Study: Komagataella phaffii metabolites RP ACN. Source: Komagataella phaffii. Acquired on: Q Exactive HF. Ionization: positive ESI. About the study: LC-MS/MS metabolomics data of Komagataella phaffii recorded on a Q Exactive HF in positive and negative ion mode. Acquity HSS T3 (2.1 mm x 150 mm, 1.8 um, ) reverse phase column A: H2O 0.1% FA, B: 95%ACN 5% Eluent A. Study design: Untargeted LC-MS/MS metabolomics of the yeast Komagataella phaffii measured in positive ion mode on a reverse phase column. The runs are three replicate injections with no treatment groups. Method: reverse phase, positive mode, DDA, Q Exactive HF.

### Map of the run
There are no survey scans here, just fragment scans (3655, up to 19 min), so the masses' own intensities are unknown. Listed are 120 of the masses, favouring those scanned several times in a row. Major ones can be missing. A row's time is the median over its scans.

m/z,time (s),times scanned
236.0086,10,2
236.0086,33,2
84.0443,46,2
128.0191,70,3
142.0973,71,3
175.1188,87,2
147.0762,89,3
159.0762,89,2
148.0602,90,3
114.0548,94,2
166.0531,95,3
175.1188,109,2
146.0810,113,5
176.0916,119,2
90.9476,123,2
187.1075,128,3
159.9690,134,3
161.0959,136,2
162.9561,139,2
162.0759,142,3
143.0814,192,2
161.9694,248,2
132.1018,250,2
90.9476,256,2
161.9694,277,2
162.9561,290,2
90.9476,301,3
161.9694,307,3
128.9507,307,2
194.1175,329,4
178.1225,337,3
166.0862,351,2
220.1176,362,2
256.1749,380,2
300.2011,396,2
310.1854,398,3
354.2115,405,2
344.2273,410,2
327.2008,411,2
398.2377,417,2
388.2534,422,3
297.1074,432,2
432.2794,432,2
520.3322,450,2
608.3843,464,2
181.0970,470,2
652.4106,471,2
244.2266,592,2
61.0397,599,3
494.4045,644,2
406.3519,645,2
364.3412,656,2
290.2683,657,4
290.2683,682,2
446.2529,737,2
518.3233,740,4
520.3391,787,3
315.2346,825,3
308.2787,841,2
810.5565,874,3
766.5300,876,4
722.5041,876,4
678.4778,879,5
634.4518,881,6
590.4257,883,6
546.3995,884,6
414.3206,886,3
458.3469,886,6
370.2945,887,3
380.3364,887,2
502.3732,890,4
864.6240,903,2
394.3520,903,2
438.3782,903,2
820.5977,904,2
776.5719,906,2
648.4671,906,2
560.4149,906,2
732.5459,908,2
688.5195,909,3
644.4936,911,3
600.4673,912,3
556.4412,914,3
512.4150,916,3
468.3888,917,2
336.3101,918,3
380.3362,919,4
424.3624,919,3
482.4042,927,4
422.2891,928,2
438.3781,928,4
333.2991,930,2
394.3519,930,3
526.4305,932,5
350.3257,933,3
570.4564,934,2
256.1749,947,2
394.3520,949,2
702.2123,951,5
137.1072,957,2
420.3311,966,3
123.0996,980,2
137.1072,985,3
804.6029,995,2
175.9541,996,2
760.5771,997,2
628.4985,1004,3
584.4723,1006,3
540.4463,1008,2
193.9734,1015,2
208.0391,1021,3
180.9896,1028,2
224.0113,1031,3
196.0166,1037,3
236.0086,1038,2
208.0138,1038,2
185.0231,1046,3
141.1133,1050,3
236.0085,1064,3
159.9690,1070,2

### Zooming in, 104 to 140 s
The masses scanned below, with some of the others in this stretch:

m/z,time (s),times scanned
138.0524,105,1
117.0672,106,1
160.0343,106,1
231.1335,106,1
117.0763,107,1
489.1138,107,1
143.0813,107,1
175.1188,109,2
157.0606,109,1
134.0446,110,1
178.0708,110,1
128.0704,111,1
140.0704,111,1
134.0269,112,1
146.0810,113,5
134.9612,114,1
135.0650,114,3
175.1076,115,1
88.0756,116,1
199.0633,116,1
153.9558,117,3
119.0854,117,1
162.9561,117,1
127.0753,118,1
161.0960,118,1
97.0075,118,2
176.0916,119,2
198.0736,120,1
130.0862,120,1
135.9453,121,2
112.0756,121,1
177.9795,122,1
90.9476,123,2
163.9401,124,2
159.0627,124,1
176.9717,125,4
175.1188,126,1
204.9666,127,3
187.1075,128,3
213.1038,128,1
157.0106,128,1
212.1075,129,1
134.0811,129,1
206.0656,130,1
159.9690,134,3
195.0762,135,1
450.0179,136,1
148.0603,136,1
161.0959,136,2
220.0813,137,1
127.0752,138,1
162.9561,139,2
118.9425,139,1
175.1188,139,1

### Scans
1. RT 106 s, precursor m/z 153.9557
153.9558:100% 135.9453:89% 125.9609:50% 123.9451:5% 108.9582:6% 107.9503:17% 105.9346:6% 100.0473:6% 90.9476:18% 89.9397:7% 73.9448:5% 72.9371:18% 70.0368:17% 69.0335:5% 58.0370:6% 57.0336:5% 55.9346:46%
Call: Probably not a sample metabolite as such: iron adduct ion, FeC2H5NO2Na+. Estimated probability 0.97.

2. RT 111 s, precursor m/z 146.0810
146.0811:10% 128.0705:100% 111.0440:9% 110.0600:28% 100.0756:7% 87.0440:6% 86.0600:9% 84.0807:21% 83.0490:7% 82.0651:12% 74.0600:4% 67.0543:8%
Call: Ion C6H12NO3+, likely [M+H]+ of C6H11NO3; structure open. Estimated probability 0.84.
Annotated peaks: 146.0811 C6H12NO3+ precursor; 128.0705 C6H10NO2+ (H2O lost); 111.0440 C6H7O2+ (H2O + NH3 lost); 110.0600 C6H8NO+ (2 H2O lost); 100.0756 C5H10NO+ (CH2O2 lost); 87.0440 C4H7O2+ (C2H5NO lost); 86.0600 C4H8NO+ (C2H4O2 lost); 84.0807 C5H10N+ (CH2O3 lost); 83.0490 C5H7O+ (CH5NO2 lost); 82.0651 C5H8N+ (CH2O2 + H2O lost); 74.0600 C3H8NO+ (C3H4O2 lost); 67.0543 C5H7+ (CH5NO3 lost)

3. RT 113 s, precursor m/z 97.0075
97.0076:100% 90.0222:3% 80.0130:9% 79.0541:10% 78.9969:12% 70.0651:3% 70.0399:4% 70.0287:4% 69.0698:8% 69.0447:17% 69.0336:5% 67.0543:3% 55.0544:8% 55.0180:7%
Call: Precursor loses H2O to 78.9969. Formula: undetermined. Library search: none.

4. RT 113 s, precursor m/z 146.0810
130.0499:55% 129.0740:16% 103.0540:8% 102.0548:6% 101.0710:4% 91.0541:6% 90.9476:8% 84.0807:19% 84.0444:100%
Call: Ion C6H12NO3+, likely [M+H]+ of C6H11NO3; structure open. Estimated probability 0.82. Likely class: Carboxylic acids and derivatives.
Annotated peaks: 130.0499 C5H8NO3+ (CH4 lost); 102.0548 C4H8NO2+ (C2H4O lost); 84.0807 C5H10N+ (CH2O3 lost); 84.0444 C4H6NO+ (C2H6O2 lost)

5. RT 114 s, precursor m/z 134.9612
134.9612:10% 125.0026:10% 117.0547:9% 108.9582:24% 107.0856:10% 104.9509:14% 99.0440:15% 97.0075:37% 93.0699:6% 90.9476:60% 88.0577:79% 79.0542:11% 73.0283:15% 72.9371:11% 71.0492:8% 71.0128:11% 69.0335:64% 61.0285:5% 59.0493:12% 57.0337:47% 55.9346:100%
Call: Probably not a sample metabolite as such: iron adduct ion, FeCH5NO3+. Estimated probability 0.97.

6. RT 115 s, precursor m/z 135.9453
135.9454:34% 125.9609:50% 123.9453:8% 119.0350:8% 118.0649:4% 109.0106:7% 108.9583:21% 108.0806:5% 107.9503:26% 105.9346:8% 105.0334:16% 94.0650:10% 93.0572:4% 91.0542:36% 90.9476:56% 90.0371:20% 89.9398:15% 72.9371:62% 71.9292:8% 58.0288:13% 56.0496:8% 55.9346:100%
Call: Likely inorganic or metal-containing ion. Estimated probability 0.80.

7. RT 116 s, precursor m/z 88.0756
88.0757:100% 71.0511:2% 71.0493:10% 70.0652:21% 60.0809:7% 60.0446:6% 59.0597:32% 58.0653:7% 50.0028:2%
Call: Ion C4H10NO+, likely [M+H]+ of C4H9NO; structure open. Estimated probability 1.00.
Ranked candidates for C4H9NO [M+H]+: Butyramide, CCCC(N)=O, p=0.14; Isobutyramide, CC(C)C(N)=O, p=0.06; Morpholine, C1COCCN1, p=0.05; 3-ethylaziridin-2-ol, CCC1NC1O, p=0.04; other, p=0.71
Annotated peaks: 88.0757 C4H10NO+ precursor; 71.0493 C4H7O+ (NH3 lost); 70.0652 C4H8N+ (H2O lost); 60.0809 C3H10N+ (CO lost); 60.0446 C2H6NO+ (C2H4 lost); 58.0653 C3H8N+ (CH2O lost)

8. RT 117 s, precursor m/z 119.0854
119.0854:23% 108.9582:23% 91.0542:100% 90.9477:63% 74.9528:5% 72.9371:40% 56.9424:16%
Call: Ion formula probably C9H11+. The call may need more than this one scan.

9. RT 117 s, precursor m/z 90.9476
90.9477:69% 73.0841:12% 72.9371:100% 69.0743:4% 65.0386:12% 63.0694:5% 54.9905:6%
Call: Precursor loses H2O to 72.9371. Formula: undetermined. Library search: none.

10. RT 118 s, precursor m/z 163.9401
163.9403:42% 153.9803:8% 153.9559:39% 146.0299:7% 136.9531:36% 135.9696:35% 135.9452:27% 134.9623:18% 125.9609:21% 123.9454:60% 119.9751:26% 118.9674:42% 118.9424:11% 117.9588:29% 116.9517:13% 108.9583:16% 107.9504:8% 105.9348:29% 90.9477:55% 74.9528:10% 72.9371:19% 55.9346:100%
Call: Likely inorganic or metal-containing ion. Estimated probability 0.80.

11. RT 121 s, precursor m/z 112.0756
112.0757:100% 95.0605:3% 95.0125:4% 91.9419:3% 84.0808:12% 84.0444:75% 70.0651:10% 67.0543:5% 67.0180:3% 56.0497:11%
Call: Ion C6H10NO+, likely [M+H]+ of C6H9NO; structure open. Estimated probability 0.76.
Annotated peaks: 112.0757 C6H10NO+ precursor; 84.0808 C5H10N+ (CO lost); 84.0444 C4H6NO+ (C2H4 lost); 70.0651 C4H8N+ (C2H2O lost); 67.0543 C5H7+ (CH3NO lost); 67.0180 C4H3O+ (C2H7N lost); 56.0497 C3H6N+ (C3H4O lost)

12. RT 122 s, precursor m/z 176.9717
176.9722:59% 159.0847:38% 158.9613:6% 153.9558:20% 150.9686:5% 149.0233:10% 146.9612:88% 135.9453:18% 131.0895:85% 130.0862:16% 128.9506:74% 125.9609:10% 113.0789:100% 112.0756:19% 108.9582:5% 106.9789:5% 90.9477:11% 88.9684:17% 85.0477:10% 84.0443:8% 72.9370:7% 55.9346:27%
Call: Probably not a sample metabolite as such: iron adduct ion, FeC3H7NO4+. Estimated probability 0.92.

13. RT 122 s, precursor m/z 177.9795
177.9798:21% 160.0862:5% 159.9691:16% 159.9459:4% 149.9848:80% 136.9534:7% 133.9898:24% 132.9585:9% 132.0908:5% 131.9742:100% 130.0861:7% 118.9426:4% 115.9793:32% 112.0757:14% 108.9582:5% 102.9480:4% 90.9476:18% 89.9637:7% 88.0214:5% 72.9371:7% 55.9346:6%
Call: Likely inorganic or metal-containing ion. Estimated probability 0.80.

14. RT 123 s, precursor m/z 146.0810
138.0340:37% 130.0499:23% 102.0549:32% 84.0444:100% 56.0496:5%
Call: Ion C6H12NO3+, likely [M+H]+ of C6H11NO3; structure open. Estimated probability 0.84. Likely class: Carboxylic acids and derivatives.
Annotated peaks: 130.0499 C5H8NO3+ (CH4 lost); 102.0549 C4H8NO2+ (C2H4O lost); 84.0444 C4H6NO+ (C2H6O2 lost); 56.0496 C3H6N+ (C3H6O3 lost)

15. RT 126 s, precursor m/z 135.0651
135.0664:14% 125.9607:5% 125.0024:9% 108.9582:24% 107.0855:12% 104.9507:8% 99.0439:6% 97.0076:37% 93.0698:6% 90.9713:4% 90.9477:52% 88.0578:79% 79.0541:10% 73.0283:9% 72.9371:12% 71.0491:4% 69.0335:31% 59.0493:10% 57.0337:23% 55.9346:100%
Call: Ion C5H11O4+, likely [M+H]+ of C5H10O4; structure open. Much of the strong signal is not assigned to this ion.

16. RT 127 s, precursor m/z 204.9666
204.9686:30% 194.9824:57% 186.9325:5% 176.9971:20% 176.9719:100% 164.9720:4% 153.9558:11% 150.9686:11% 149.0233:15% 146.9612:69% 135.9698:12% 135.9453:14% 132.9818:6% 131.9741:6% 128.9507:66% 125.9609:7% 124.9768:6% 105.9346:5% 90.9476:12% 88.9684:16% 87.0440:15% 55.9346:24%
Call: Likely inorganic or metal-containing ion. Estimated probability 0.80.

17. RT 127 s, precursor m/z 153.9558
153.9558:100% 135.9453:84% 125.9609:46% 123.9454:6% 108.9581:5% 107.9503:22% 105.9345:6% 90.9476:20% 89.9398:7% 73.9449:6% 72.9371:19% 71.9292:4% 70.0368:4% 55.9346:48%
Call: Probably not a sample metabolite as such: iron adduct ion, FeC2H5NO2Na+. Estimated probability 0.97.

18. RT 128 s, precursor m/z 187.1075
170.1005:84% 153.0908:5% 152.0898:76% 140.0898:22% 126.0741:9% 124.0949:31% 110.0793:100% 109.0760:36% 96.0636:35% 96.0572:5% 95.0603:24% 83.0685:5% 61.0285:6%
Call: Ion formula C8H15N2O3+; adduct and structure open. A better scan would help confirm this. Much of the strong signal is not assigned to this ion.

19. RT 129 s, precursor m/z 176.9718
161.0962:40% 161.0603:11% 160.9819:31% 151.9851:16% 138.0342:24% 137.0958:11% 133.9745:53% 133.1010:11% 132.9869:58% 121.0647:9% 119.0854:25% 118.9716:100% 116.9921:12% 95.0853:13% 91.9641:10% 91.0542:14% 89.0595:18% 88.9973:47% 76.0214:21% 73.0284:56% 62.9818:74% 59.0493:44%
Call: Likely inorganic or metal-containing ion. A better scan would help confirm this. Estimated probability 0.78.

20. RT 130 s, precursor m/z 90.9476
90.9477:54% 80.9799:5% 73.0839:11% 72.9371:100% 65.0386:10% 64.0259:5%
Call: Precursor loses H2O to 72.9371. Formula: undetermined. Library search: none.

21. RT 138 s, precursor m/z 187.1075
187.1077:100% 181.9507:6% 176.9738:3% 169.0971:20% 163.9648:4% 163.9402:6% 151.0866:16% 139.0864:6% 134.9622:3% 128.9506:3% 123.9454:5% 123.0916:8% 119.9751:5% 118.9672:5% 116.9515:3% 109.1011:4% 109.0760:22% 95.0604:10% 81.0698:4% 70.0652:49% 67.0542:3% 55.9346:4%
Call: Ion C8H15N2O3+, likely [M+H]+ of C8H14N2O3; structure open. Estimated probability 0.89.
Annotated peaks: 187.1077 C8H15N2O3+ precursor; 169.0971 C8H13N2O2+ (H2O lost); 151.0866 C8H11N2O+ (2 H2O lost); 139.0864 C7H11N2O+ (CH4O2 lost); 123.0916 C7H11N2+ (CH2O2 + H2O lost); 109.0760 C6H9N2+ (C2H6O3 lost); 95.0604 C5H7N2+ (C3H8O3 lost); 81.0698 C6H9+; 70.0652 C4H8N+; 67.0542 C5H7+

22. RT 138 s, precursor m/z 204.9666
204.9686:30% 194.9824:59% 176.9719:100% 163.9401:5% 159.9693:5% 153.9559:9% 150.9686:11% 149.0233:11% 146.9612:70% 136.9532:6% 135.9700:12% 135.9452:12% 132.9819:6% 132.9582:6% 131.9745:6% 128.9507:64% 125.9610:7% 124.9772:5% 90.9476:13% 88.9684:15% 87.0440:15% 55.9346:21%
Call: Likely inorganic or metal-containing ion. Estimated probability 0.80.

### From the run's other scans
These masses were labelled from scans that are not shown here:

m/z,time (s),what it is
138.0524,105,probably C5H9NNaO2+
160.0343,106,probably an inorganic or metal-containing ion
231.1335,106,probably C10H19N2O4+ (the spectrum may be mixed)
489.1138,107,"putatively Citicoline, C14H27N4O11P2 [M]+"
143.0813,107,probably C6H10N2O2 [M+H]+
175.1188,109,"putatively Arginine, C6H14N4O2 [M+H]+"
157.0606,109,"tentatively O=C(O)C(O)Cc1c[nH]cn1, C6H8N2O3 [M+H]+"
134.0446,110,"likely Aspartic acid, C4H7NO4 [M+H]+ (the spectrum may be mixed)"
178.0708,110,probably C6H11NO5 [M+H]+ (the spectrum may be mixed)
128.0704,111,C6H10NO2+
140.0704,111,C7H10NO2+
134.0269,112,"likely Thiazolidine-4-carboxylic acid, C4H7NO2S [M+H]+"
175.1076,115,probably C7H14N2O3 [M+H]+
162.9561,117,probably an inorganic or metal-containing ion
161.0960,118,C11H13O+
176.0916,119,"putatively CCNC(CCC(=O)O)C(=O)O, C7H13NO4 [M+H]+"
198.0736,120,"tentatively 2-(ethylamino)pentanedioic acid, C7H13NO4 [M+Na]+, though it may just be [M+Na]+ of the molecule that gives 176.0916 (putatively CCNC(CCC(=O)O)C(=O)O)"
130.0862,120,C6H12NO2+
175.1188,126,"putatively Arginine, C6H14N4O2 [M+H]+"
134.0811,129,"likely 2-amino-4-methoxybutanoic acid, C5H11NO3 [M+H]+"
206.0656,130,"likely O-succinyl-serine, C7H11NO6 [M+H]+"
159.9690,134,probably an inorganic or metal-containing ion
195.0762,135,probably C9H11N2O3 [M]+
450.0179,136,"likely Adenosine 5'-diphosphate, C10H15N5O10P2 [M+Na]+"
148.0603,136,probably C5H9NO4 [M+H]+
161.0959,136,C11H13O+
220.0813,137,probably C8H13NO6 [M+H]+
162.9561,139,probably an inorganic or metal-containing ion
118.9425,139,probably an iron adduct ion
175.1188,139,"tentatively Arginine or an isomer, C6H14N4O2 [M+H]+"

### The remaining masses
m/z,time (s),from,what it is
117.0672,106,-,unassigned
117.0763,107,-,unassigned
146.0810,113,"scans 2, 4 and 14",probably C6H11NO3 [M+H]+
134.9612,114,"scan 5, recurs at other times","probably an iron adduct ion (perhaps background, or a peak's tail)"
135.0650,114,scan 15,probably C5H10O4 [M+H]+ (the spectrum may be mixed)
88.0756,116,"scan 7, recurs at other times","probably C4H9NO [M+H]+ (perhaps background, or a peak's tail)"
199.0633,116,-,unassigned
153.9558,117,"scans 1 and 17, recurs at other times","probably an iron adduct ion (perhaps background, or a peak's tail)"
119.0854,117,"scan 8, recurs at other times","tentatively C9H11+ (perhaps background, or a peak's tail)"
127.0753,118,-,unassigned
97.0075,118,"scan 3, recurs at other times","unassigned (perhaps background, or a peak's tail)"
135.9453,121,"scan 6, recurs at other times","probably an inorganic or metal-containing ion (perhaps background, or a peak's tail)"
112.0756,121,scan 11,probably C6H9NO [M+H]+
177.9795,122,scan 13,probably an inorganic or metal-containing ion
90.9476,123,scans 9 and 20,unassigned
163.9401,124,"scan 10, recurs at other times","probably an inorganic or metal-containing ion (perhaps background, or a peak's tail)"
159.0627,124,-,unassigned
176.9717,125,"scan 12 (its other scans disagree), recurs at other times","probably an iron adduct ion (perhaps background, or a peak's tail)"
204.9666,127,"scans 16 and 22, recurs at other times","probably an inorganic or metal-containing ion (perhaps background, or a peak's tail)"
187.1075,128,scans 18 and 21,probably C8H14N2O3 [M+H]+
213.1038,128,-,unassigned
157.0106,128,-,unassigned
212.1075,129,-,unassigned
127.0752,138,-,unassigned